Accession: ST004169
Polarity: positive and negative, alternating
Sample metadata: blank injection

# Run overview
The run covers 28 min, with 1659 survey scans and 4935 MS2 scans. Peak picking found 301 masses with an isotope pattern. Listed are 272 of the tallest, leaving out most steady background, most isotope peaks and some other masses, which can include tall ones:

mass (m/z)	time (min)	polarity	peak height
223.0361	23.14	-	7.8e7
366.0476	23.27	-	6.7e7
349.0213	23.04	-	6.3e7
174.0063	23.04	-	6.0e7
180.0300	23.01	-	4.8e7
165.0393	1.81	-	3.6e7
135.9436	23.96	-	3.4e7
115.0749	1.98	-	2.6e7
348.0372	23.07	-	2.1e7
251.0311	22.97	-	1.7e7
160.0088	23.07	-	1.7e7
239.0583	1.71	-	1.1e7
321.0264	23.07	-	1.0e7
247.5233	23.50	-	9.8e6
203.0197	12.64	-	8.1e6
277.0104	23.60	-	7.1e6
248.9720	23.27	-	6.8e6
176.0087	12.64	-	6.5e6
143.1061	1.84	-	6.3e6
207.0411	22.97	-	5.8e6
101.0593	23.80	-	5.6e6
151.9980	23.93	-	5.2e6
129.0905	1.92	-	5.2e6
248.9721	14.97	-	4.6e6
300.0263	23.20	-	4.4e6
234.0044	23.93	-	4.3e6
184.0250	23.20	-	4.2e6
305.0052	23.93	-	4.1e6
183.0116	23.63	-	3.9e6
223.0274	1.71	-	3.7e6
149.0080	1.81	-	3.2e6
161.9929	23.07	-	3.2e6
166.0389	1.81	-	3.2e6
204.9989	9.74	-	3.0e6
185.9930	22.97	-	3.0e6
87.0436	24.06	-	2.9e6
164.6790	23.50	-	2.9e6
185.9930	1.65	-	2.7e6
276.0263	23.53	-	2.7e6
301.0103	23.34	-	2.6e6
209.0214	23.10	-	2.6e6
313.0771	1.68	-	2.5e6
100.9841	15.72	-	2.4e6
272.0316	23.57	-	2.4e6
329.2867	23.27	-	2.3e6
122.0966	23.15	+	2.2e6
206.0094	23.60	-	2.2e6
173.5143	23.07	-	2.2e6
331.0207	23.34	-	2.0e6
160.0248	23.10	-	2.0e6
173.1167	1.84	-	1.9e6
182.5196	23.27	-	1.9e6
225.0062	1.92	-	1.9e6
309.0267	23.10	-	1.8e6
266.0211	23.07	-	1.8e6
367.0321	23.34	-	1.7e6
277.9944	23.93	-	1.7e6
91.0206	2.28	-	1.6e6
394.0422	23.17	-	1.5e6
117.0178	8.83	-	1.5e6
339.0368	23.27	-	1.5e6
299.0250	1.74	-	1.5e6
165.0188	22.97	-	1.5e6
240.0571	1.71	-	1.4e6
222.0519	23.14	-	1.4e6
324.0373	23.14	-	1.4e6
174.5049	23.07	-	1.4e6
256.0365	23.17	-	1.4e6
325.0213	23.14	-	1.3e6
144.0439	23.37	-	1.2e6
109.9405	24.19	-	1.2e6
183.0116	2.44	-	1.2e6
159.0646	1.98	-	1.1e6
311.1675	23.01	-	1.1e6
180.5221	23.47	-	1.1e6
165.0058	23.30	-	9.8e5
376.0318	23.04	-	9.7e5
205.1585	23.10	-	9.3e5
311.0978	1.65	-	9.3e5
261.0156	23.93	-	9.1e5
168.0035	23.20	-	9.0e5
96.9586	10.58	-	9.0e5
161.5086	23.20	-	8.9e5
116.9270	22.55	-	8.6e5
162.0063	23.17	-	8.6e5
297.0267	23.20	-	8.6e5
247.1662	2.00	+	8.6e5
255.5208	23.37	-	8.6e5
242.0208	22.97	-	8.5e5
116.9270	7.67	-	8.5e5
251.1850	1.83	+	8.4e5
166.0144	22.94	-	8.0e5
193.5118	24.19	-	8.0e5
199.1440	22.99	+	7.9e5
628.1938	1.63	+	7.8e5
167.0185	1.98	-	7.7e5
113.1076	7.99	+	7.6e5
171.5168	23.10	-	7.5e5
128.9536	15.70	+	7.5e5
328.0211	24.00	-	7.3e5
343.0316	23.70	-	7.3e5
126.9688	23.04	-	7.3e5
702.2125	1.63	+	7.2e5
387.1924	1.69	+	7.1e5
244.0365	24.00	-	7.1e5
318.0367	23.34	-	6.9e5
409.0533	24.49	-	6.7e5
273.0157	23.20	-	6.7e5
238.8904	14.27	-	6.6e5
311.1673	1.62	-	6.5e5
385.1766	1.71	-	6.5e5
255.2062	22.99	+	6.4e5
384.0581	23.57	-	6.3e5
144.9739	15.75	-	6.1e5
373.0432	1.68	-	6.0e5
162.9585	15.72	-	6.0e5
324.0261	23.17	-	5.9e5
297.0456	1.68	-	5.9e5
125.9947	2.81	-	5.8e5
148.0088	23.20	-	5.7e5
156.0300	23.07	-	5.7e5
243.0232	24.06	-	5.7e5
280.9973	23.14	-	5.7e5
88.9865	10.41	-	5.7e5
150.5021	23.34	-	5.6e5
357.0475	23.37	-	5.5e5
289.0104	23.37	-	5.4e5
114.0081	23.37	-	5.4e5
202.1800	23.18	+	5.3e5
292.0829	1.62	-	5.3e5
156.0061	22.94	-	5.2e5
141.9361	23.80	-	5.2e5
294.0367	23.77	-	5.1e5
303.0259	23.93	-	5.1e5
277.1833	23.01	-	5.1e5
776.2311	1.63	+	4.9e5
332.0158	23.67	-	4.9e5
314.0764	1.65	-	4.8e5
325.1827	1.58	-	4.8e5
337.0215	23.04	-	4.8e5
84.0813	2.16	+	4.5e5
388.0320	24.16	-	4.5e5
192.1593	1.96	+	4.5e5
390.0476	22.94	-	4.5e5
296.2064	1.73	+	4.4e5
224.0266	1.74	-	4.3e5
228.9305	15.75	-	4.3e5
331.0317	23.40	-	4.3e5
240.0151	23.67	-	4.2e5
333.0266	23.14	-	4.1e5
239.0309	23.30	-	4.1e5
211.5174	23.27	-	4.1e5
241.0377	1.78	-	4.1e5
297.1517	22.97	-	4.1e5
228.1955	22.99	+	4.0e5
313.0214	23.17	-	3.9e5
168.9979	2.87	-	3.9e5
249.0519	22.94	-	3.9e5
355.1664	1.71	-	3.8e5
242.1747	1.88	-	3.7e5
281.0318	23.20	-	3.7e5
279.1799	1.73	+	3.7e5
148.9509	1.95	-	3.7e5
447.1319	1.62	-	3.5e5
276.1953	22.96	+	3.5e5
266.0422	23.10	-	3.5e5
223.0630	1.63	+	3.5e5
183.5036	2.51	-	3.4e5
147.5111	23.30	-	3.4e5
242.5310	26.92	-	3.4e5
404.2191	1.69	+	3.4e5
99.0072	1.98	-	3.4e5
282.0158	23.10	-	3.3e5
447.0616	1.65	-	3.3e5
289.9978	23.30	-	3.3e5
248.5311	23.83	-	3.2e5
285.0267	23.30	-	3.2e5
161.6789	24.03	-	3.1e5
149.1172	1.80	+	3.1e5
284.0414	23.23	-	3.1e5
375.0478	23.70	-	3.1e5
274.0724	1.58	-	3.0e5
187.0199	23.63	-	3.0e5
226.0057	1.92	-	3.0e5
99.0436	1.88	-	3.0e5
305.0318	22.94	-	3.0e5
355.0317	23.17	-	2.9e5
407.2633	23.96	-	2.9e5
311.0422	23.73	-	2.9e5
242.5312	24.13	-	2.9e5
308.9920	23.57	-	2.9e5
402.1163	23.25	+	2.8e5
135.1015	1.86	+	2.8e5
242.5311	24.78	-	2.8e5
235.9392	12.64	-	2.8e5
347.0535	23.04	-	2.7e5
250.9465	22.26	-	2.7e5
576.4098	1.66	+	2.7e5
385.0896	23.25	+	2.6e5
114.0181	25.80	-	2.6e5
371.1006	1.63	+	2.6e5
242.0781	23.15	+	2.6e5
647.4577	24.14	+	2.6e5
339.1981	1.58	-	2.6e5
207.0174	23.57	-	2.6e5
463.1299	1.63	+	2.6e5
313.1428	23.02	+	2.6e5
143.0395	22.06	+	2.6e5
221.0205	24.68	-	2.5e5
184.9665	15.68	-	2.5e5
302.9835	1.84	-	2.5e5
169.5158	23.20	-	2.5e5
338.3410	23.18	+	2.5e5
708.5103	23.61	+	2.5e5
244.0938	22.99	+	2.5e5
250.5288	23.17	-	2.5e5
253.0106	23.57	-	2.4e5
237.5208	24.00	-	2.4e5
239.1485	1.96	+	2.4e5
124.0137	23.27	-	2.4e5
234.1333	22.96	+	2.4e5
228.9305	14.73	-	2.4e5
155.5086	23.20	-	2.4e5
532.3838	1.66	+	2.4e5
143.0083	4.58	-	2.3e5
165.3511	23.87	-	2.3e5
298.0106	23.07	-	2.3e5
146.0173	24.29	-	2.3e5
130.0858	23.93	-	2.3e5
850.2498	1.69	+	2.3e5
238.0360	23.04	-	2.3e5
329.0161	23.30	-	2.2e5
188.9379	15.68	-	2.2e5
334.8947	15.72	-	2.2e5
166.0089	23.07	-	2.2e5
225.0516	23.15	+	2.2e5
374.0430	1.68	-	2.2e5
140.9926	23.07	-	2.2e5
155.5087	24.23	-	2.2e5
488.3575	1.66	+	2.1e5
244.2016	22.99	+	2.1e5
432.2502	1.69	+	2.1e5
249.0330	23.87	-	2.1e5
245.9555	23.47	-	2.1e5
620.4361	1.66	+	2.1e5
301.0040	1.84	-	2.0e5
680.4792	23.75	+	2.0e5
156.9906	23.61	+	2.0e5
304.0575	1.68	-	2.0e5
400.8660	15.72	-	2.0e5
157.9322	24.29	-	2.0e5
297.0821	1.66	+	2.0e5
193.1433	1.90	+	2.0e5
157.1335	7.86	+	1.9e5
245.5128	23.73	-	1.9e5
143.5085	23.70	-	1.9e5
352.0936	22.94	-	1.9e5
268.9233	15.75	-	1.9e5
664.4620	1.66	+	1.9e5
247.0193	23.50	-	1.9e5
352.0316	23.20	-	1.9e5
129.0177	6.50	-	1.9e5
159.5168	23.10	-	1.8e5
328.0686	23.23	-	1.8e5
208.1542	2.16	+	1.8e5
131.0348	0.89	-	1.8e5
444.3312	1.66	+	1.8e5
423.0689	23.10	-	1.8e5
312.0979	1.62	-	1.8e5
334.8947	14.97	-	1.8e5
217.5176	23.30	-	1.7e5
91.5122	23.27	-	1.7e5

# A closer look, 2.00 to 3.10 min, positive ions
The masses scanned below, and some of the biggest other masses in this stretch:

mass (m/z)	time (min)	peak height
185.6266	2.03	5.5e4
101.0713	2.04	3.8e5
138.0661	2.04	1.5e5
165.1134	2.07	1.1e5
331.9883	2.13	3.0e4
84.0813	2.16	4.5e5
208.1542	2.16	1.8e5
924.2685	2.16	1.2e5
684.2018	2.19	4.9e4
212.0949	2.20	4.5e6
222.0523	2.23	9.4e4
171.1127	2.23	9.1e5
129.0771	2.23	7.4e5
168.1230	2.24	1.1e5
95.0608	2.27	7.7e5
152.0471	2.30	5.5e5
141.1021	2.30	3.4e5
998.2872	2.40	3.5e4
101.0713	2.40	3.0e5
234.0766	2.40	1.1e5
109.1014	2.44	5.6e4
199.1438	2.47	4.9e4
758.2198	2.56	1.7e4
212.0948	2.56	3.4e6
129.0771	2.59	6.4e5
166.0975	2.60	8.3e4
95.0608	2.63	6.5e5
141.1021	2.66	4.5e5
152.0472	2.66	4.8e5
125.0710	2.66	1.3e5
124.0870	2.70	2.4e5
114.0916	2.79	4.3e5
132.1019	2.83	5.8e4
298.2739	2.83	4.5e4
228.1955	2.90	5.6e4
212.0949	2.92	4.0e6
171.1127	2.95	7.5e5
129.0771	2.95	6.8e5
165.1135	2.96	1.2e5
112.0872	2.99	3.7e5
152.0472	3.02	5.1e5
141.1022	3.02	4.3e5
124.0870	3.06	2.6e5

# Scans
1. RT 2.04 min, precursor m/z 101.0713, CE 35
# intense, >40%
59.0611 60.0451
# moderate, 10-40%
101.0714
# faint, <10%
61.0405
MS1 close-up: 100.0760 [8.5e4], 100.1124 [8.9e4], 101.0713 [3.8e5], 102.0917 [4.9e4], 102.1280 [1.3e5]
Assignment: The ion is C4H9N2O+. Confidence 1.00.
Peak formulas, by exact mass:
101.0714: C4H9N2O+ (precursor)
60.0451: C2H6NO+ (loss of C2H3N)
59.0611: C2H7N2+ (loss of C2H2O)

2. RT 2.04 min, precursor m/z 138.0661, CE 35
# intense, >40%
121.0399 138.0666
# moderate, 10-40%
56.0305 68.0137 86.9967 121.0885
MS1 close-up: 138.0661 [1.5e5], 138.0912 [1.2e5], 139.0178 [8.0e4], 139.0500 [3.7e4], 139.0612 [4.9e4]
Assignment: Ion C6H8N3O+, likely [M+H]+ of C6H7N3O; structure open. Confidence 0.73. The spectrum may be mixed.
Chance of each structure for C6H7N3O [M+H]+:
isoniazid, NNC(=O)c1ccncc1, p=49%
Nicotinic acid hydrazide, NNC(=O)c1cccnc1, p=4%
not listed, p=47%
Peak formulas, by exact mass:
138.0666: C6H8N3O+ (precursor)
121.0399: C6H5N2O+ (loss of NH3)
68.0137: C3H2NO+ (loss of C3H6N2)

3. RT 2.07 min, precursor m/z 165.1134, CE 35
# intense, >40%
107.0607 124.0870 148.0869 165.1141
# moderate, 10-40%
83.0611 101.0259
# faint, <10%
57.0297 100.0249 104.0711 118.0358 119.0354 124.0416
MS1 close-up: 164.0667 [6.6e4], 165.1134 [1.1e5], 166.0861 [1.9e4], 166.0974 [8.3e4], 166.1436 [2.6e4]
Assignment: The ion is C8H13N4+. Confidence 1.00.
Peak formulas, by exact mass:
165.1141: C8H13N4+ (precursor)
148.0869: C8H10N3+ (loss of NH3)
124.0870: C6H10N3+ (loss of C2H3N)
107.0607: C6H7N2+ (loss of C2H6N2)
83.0611: C4H7N2+ (loss of C4H6N2)

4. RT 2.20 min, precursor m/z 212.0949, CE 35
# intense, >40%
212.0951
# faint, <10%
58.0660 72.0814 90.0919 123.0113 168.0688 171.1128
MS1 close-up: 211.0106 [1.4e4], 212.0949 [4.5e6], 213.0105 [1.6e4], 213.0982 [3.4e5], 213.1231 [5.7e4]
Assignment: The ion is C7H18NO4S+. Confidence 1.00.
Peak formulas, by exact mass:
212.0951: C7H18NO4S+ (precursor)
168.0688: C5H14NO3S+ (loss of C2H4O)
123.0113: C3H7O3S+ (loss of C4H11NO)
90.0919: C4H12NO+
72.0814: C4H10N+
58.0660: C3H8N+

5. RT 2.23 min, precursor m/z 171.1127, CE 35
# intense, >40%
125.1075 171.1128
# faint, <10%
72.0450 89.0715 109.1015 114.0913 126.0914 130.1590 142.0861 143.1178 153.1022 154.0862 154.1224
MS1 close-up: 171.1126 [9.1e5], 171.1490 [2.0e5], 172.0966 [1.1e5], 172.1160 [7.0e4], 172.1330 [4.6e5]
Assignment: The ion is C8H15N2O2+. Confidence 0.99.
Chance of each structure for C8H14N2O2 [M+H]+:
2-methyl-5-propan-2-yl-2,5-dihydropyrazine-3,6-diol, CC1N=C(O)C(C(C)C)N=C1O, p=8%
1,5-diazecane-2,6-dione, O=C1CCCCNC(=O)CCN1, p=5%
not listed, p=87%
Peak formulas, by exact mass:
171.1128: C8H15N2O2+ (precursor)
126.0914: C7H12NO+ (loss of CH3NO)
125.1075: C7H13N2+ (loss of CH2O2)
114.0913: C6H12NO+ (loss of C2H3NO)
89.0715: C3H9N2O+ (loss of C5H6O)
72.0450: C3H6NO+ (loss of C5H9NO)

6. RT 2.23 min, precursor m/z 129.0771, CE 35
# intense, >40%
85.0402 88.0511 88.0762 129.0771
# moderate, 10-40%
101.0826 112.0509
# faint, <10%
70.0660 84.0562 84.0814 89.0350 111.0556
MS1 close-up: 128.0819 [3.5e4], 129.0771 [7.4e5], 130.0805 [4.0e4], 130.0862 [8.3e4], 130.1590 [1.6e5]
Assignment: The ion is C4H9N4O+. Confidence 0.96. Likely class: Carboxylic acids and derivatives.
Peak formulas, by exact mass:
129.0771: C4H9N4O+ (precursor)
112.0509: C4H6N3O+ (loss of NH3)
85.0402: C3H5N2O+ (loss of CH4N2)

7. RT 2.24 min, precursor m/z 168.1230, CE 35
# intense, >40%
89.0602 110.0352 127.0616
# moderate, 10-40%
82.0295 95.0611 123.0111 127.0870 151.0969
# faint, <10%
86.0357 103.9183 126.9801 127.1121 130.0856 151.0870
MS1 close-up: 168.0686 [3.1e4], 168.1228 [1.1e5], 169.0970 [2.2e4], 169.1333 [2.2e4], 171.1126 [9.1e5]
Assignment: Tentatively Triethylene glycol, OCCOCCOCCO or a related isomer (C6H14O4, [M+NH4]+).

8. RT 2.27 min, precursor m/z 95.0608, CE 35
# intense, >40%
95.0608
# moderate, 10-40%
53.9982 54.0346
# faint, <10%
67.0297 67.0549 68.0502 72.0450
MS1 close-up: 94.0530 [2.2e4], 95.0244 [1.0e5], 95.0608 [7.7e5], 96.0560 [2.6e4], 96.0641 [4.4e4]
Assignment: The ion is C5H7N2+. Confidence 0.93.
Peak formulas, by exact mass:
95.0608: C5H7N2+ (precursor)
68.0502: C4H6N+ (loss of HCN)
67.0297: C3H3N2+ (loss of C2H4)
54.0346: C3H4N+ (loss of C2H3N)

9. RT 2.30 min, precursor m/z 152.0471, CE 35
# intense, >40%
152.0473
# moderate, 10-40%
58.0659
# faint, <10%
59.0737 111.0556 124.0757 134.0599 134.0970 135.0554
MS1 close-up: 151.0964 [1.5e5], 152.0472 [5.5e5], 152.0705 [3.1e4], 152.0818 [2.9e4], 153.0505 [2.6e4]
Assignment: The ion is C6H11KNO+. Another ion of the same compound would help confirm this. Confidence 0.96.
Peak formulas, by exact mass:
152.0473: C6H11KNO+ (precursor)
58.0659: C3H8N+ (loss of C3H3KO)

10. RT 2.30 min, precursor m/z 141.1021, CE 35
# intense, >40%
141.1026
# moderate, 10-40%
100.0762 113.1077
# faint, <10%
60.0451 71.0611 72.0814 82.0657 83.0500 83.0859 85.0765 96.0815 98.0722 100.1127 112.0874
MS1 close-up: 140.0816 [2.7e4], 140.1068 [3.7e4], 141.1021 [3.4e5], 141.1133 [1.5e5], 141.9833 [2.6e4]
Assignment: The ion is C7H13N2O+. Confidence 0.99.
Peak formulas, by exact mass:
141.1026: C7H13N2O+ (precursor)
113.1077: C6H13N2+ (loss of CO)
100.0762: C5H10NO+ (loss of C2H3N)
96.0815: C6H10N+ (loss of CH3NO)
85.0765: C4H9N2+ (loss of C3H4O)
83.0859: C6H11+ (loss of CH2N2O)
83.0500: C5H7O+ (loss of C2H6N2)
82.0657: C5H8N+ (loss of C2H5NO)
72.0814: C4H10N+ (loss of C3H3NO)
71.0611: C3H7N2+ (loss of C4H6O)
60.0451: C2H6NO+ (loss of C5H7N)

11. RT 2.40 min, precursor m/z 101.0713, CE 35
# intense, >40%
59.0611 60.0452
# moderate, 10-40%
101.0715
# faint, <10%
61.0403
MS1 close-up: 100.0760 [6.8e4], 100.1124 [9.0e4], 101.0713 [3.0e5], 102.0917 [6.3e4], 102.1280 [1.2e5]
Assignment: The ion is C4H9N2O+. Confidence 1.00.
Peak formulas, by exact mass:
101.0715: C4H9N2O+ (precursor)
60.0452: C2H6NO+ (loss of C2H3N)
59.0611: C2H7N2+ (loss of C2H2O)

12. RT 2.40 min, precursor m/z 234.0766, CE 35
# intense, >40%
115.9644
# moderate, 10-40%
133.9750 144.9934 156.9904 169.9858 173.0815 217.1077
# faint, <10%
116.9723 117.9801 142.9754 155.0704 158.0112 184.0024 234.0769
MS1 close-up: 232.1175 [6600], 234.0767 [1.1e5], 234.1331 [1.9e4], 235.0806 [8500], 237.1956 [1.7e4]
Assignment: The ion is C7H17NNaO4S+. Another ion of the same compound would help confirm this. Some main peaks are unassigned, so the spectrum may be mixed.

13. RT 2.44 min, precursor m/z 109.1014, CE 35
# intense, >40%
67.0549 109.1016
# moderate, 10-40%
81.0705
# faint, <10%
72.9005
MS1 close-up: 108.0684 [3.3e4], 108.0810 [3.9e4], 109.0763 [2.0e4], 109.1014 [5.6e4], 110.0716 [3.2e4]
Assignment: The ion is C8H13+. Possibly formed in the source. Confidence 0.94.
Peak formulas, by exact mass:
109.1016: C8H13+ (precursor)
81.0705: C6H9+ (loss of C2H4)
67.0549: C5H7+ (loss of C3H6)

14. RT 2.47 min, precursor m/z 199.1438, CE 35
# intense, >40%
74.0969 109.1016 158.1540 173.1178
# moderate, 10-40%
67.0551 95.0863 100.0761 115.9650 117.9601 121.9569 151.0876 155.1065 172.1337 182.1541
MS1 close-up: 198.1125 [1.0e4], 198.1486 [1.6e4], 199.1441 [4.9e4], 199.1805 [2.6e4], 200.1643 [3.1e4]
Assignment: The ion is C10H19N2O2+. Confidence 0.96.
Peak formulas, by exact mass:
172.1337: C9H18NO2+ (loss of HCN)
155.1065: C9H15O2+ (loss of CH4N2)
151.0876: C8H11N2O+
109.1016: C8H13+ (loss of C2H6N2O2)
100.0761: C5H10NO+ (loss of C5H9NO)
95.0863: C7H11+
74.0969: C4H12N+
67.0551: C5H7+

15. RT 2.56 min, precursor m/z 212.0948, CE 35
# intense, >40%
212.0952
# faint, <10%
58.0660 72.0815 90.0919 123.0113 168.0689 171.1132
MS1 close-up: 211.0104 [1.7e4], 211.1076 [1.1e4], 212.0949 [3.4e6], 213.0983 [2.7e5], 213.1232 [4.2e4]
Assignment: The ion is C7H18NO4S+. Confidence 1.00. Likely class: Organic sulfonic acids and derivatives.
Peak formulas, by exact mass:
212.0952: C7H18NO4S+ (precursor)
168.0689: C5H14NO3S+ (loss of C2H4O)
123.0113: C3H7O3S+ (loss of C4H11NO)
90.0919: C4H12NO+
72.0815: C4H10N+
58.0660: C3H8N+

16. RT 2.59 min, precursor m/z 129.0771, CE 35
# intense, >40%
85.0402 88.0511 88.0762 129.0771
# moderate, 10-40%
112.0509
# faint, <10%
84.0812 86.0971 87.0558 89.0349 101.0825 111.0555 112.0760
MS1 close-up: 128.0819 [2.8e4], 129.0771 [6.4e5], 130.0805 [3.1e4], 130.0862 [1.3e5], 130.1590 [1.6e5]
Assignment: The ion is C4H9N4O+. Confidence 0.96. Likely class: Carboxylic acids and derivatives.
Peak formulas, by exact mass:
129.0771: C4H9N4O+ (precursor)
112.0509: C4H6N3O+ (loss of NH3)
85.0402: C3H5N2O+ (loss of CH4N2)

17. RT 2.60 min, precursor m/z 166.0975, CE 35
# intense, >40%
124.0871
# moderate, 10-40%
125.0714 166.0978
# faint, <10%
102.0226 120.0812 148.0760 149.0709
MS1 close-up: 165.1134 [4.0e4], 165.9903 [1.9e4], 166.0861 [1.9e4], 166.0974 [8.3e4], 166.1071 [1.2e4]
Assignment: Ion C8H12N3O+, likely [M+H]+ of C8H11N3O; structure open. Confidence 0.97. Likely class: Organonitrogen compounds.
Chance of each structure for C8H11N3O [M+H]+:
N-(2,5-dimethylpyrimidin-4-yl)acetamide, CC(=O)Nc1nc(C)ncc1C (in silico), p=8%
N-(2,6-dimethylpyrimidin-4-yl)acetamide, CC(=O)Nc1cc(C)nc(C)n1 (in silico), p=6%
N-(4,6-dimethylpyrimidin-2-yl)acetamide, CC(=O)Nc1nc(C)cc(C)n1, p=6%
not listed, p=80%
Peak formulas, by exact mass:
166.0978: C8H12N3O+ (precursor)
149.0709: C8H9N2O+ (loss of NH3)
125.0714: C6H9N2O+ (loss of C2H3N)
124.0871: C6H10N3+ (loss of C2H2O)

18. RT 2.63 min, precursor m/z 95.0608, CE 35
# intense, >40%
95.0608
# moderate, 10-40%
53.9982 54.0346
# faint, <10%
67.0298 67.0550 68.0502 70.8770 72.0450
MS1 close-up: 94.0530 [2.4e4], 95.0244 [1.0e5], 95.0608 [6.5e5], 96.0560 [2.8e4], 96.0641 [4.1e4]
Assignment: The ion is C5H7N2+. Confidence 1.00.
Peak formulas, by exact mass:
95.0608: C5H7N2+ (precursor)
68.0502: C4H6N+ (loss of HCN)
67.0298: C3H3N2+ (loss of C2H4)
54.0346: C3H4N+ (loss of C2H3N)

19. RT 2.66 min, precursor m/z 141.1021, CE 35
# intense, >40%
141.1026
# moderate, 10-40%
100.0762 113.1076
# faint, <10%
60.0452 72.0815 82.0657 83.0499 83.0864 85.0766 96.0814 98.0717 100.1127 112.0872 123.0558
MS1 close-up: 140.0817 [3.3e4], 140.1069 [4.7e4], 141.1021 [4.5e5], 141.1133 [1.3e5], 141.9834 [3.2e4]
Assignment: The ion is C7H13N2O+. Confidence 0.99.
Peak formulas, by exact mass:
141.1026: C7H13N2O+ (precursor)
113.1076: C6H13N2+ (loss of CO)
100.0762: C5H10NO+ (loss of C2H3N)
96.0814: C6H10N+ (loss of CH3NO)
85.0766: C4H9N2+ (loss of C3H4O)
83.0864: C6H11+ (loss of CH2N2O)
83.0499: C5H7O+ (loss of C2H6N2)
82.0657: C5H8N+ (loss of C2H5NO)
72.0815: C4H10N+ (loss of C3H3NO)
60.0452: C2H6NO+ (loss of C5H7N)

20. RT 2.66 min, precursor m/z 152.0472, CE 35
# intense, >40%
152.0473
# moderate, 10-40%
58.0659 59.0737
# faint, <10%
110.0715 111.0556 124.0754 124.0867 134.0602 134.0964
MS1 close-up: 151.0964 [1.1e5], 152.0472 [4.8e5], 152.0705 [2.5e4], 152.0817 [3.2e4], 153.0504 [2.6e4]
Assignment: The ion is C6H11KNO+. Another ion of the same compound would help confirm this. Confidence 0.97.
Peak formulas, by exact mass:
152.0473: C6H11KNO+ (precursor)
58.0659: C3H8N+ (loss of C3H3KO)

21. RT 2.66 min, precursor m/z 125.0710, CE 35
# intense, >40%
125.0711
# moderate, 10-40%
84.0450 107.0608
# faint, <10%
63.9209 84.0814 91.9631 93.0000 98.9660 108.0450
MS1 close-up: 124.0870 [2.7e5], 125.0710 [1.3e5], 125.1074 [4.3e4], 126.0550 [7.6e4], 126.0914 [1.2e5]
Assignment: The ion is C6H9N2O+. Confidence 1.00.
Peak formulas, by exact mass:
125.0711: C6H9N2O+ (precursor)
108.0450: C6H6NO+ (loss of NH3)
107.0608: C6H7N2+ (loss of H2O)
84.0450: C4H6NO+ (loss of C2H3N)

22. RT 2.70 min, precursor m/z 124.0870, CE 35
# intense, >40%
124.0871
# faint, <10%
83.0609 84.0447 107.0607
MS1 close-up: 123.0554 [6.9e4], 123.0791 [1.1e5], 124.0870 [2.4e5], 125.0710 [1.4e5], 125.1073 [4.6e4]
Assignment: The ion is C6H10N3+. Confidence 1.00. Likely class: Diazines.
Peak formulas, by exact mass:
124.0871: C6H10N3+ (precursor)
107.0607: C6H7N2+ (loss of NH3)
83.0609: C4H7N2+ (loss of C2H3N)

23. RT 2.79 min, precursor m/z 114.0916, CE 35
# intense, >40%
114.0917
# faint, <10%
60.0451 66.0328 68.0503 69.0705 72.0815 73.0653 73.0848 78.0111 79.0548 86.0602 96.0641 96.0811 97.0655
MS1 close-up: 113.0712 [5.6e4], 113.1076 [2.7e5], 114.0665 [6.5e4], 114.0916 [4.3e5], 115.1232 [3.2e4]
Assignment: The ion is C6H12NO+. Confidence 1.00.
Peak formulas, by exact mass:
114.0917: C6H12NO+ (precursor)
97.0655: C6H9O+ (loss of NH3)
96.0811: C6H10N+ (loss of H2O)
86.0602: C4H8NO+ (loss of C2H4)
79.0548: C6H7+ (loss of H2O + NH3)
73.0653: C4H9O+ (loss of C2H3N)
72.0815: C4H10N+ (loss of C2H2O)
69.0705: C5H9+ (loss of CH3NO)
68.0503: C4H6N+ (loss of C2H6O)
66.0328: C4H4N+
60.0451: C2H6NO+ (loss of C4H6)

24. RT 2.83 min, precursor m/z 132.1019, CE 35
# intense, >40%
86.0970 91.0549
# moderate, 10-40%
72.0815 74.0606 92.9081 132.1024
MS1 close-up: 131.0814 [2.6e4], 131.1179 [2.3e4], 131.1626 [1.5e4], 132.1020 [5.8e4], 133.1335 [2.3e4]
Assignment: The ion is C6H14NO2+. Confidence 1.00. Likely class: Carboxylic acids and derivatives.
Chance of each structure for C6H13NO2 [M+H]+:
Leucine, CC(C)CC(N)C(=O)O, p=26%
Isoleucine, CCC(C)C(N)C(=O)O, p=4%
not listed, p=70%
Peak formulas, by exact mass:
132.1024: C6H14NO2+ (precursor)
86.0970: C5H12N+ (loss of CH2O2)
74.0606: C3H8NO+ (loss of C3H6O)
72.0815: C4H10N+ (loss of C2H4O2)

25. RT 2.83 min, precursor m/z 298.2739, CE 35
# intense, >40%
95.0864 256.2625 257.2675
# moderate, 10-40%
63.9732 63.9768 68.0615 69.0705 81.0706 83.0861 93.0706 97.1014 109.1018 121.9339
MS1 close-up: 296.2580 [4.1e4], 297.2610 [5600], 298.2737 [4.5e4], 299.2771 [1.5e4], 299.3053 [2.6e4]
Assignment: The ion is C18H36NO2+. Confidence 0.99.
Peak formulas, by exact mass:
256.2625: C16H34NO+ (loss of C2H2O)
109.1018: C8H13+
97.1014: C7H13+
95.0864: C7H11+
93.0706: C7H9+
83.0861: C6H11+
81.0706: C6H9+
69.0705: C5H9+

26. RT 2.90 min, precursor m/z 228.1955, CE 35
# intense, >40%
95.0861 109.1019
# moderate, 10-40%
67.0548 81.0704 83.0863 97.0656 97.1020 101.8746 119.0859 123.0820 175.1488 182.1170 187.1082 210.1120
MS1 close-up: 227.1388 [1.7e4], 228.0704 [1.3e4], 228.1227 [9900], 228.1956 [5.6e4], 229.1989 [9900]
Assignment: The ion is C13H26NO2+. Confidence 1.00.
Peak formulas, by exact mass:
175.1488: C13H19+ (loss of 2 H2O + NH3)
123.0820: C8H11O+
119.0859: C9H11+
109.1019: C8H13+
97.1020: C7H13+
97.0656: C6H9O+
95.0861: C7H11+
83.0863: C6H11+
81.0704: C6H9+
67.0548: C5H7+

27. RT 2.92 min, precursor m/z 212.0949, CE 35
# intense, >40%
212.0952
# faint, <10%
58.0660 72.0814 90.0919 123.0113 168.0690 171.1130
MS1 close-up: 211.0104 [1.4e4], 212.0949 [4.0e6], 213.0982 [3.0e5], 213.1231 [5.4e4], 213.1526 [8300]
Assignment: The ion is C7H18NO4S+. Confidence 1.00. Likely class: Organic sulfonic acids and derivatives.
Peak formulas, by exact mass:
212.0952: C7H18NO4S+ (precursor)
168.0690: C5H14NO3S+ (loss of C2H4O)
123.0113: C3H7O3S+ (loss of C4H11NO)
90.0919: C4H12NO+
72.0814: C4H10N+
58.0660: C3H8N+

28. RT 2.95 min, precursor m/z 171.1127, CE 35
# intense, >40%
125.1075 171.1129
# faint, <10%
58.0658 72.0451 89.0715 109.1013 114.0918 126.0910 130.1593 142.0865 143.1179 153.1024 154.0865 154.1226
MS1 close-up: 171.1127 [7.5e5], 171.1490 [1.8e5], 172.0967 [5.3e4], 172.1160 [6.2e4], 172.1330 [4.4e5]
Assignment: The ion is C8H15N2O2+. Confidence 0.99.
Chance of each structure for C8H14N2O2 [M+H]+:
2-methyl-5-propan-2-yl-2,5-dihydropyrazine-3,6-diol, CC1N=C(O)C(C(C)C)N=C1O, p=8%
1,5-diazecane-2,6-dione, O=C1CCCCNC(=O)CCN1, p=5%
not listed, p=87%
Peak formulas, by exact mass:
171.1129: C8H15N2O2+ (precursor)
143.1179: C7H15N2O+ (loss of CO)
126.0910: C7H12NO+ (loss of CH3NO)
125.1075: C7H13N2+ (loss of CH2O2)
89.0715: C3H9N2O+ (loss of C5H6O)
72.0451: C3H6NO+ (loss of C5H9NO)

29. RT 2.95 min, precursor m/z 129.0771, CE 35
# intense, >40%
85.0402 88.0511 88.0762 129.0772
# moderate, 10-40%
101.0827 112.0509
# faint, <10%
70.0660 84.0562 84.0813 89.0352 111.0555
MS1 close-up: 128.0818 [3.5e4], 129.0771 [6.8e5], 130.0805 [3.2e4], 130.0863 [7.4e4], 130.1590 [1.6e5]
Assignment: The ion is C4H9N4O+. Confidence 0.96. Likely class: Carboxylic acids and derivatives.
Peak formulas, by exact mass:
129.0772: C4H9N4O+ (precursor)
112.0509: C4H6N3O+ (loss of NH3)
85.0402: C3H5N2O+ (loss of CH4N2)

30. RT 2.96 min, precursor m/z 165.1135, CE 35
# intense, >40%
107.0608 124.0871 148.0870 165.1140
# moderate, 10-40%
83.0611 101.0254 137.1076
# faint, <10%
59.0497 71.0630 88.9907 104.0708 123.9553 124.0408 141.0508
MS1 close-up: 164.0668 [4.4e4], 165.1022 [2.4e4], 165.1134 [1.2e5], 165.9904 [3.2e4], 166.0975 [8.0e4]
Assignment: The ion is C8H13N4+. Confidence 1.00.
Peak formulas, by exact mass:
165.1140: C8H13N4+ (precursor)
148.0870: C8H10N3+ (loss of NH3)
124.0871: C6H10N3+ (loss of C2H3N)
107.0608: C6H7N2+ (loss of C2H6N2)
83.0611: C4H7N2+ (loss of C4H6N2)

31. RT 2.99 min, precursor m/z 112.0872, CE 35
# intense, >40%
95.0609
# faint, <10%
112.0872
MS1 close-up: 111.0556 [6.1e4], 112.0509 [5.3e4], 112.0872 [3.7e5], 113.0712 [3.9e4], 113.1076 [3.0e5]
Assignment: The ion is C5H10N3+. Another ion of the same compound would help confirm this. Confidence 0.96.
Peak formulas, by exact mass:
112.0872: C5H10N3+ (precursor)
95.0609: C5H7N2+ (loss of NH3)

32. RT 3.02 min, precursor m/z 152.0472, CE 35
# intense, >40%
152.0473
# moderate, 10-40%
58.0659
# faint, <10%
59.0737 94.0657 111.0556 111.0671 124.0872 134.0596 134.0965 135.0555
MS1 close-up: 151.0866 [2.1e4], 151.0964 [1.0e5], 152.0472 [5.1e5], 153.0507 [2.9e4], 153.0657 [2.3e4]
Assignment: The ion is C6H11KNO+. Another ion of the same compound would help confirm this. Confidence 0.96.
Peak formulas, by exact mass:
152.0473: C6H11KNO+ (precursor)
94.0657: C6H8N+
58.0659: C3H8N+ (loss of C3H3KO)

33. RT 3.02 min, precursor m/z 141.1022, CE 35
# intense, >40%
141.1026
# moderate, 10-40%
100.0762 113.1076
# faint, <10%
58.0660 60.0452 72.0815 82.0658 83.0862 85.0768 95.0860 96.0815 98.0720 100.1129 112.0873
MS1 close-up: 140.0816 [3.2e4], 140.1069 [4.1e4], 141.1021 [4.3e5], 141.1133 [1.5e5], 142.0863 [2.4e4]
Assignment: The ion is C7H13N2O+. Confidence 0.99.
Peak formulas, by exact mass:
141.1026: C7H13N2O+ (precursor)
113.1076: C6H13N2+ (loss of CO)
100.0762: C5H10NO+ (loss of C2H3N)
96.0815: C6H10N+ (loss of CH3NO)
85.0768: C4H9N2+ (loss of C3H4O)
83.0862: C6H11+ (loss of CH2N2O)
82.0658: C5H8N+ (loss of C2H5NO)
72.0815: C4H10N+ (loss of C3H3NO)
60.0452: C2H6NO+ (loss of C5H7N)

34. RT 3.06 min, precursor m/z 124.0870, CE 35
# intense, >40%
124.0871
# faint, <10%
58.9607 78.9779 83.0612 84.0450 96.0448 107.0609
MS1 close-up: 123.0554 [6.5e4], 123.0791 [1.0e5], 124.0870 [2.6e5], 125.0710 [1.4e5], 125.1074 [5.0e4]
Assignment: Tentative composition C6H10N3+. Possibly formed in the source.

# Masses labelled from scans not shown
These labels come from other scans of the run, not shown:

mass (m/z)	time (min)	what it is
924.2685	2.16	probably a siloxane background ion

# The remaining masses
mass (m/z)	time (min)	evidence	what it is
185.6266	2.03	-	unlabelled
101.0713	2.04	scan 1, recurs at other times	C4H9N2O+ (perhaps background, or a peak's tail)
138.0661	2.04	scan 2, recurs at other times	probably C6H7N3O [M+H]+ (the spectrum may be mixed) (perhaps background, or a peak's tail)
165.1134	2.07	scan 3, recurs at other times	C8H13N4+ (perhaps background, or a peak's tail)
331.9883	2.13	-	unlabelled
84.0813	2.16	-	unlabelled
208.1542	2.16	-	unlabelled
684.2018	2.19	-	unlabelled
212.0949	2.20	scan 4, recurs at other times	C7H18NO4S+ (perhaps background, or a peak's tail)
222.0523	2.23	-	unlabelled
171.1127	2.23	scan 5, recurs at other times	C8H15N2O2+ (perhaps background, or a peak's tail)
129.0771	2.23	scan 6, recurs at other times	C4H9N4O+ (perhaps background, or a peak's tail)
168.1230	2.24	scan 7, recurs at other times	tentatively Triethylene glycol or an isomer, C6H14O4 [M+NH4]+, usually a lab contaminant (perhaps background, or a peak's tail)
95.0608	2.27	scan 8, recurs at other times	C5H7N2+ (perhaps background, or a peak's tail)
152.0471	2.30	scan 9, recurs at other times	probably C6H11KNO+ (perhaps background, or a peak's tail)
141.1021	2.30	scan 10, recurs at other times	C7H13N2O+ (perhaps background, or a peak's tail)
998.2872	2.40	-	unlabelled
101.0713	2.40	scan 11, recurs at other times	C4H9N2O+ (perhaps background, or a peak's tail)
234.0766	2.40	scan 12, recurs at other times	probably C7H17NNaO4S+ (the spectrum may be mixed) (perhaps background, or a peak's tail)
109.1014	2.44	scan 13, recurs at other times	probably C8H13+ (perhaps background, or a peak's tail)
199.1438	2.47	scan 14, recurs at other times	C10H19N2O2+ (perhaps background, or a peak's tail)
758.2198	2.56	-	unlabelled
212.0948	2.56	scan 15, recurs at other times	C7H18NO4S+ (perhaps background, or a peak's tail)
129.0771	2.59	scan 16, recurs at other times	C4H9N4O+ (perhaps background, or a peak's tail)
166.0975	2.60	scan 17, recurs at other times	probably C8H11N3O [M+H]+ (perhaps background, or a peak's tail)
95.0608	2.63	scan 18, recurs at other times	C5H7N2+ (perhaps background, or a peak's tail)
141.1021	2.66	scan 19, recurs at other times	C7H13N2O+ (perhaps background, or a peak's tail)
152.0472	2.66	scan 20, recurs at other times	probably C6H11KNO+ (perhaps background, or a peak's tail)
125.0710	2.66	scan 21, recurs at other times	C6H9N2O+ (perhaps background, or a peak's tail)
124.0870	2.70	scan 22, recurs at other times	C6H10N3+ (perhaps background, or a peak's tail)
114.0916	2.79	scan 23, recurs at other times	C6H12NO+ (perhaps background, or a peak's tail)
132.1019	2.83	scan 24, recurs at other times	C6H14NO2+ (perhaps background, or a peak's tail)
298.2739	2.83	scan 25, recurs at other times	C18H36NO2+ (perhaps background, or a peak's tail)
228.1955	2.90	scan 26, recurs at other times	C13H26NO2+ (perhaps background, or a peak's tail)
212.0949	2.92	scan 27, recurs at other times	C7H18NO4S+ (perhaps background, or a peak's tail)
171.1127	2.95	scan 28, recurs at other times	C8H15N2O2+ (perhaps background, or a peak's tail)
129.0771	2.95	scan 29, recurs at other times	C4H9N4O+ (perhaps background, or a peak's tail)
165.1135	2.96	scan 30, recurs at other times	C8H13N4+ (perhaps background, or a peak's tail)
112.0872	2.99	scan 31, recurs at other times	probably C5H10N3+ (perhaps background, or a peak's tail)
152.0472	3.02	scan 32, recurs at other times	probably C6H11KNO+ (perhaps background, or a peak's tail)
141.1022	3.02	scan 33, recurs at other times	C7H13N2O+ (perhaps background, or a peak's tail)
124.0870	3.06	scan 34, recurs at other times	tentatively C6H10N3+ (perhaps background, or a peak's tail)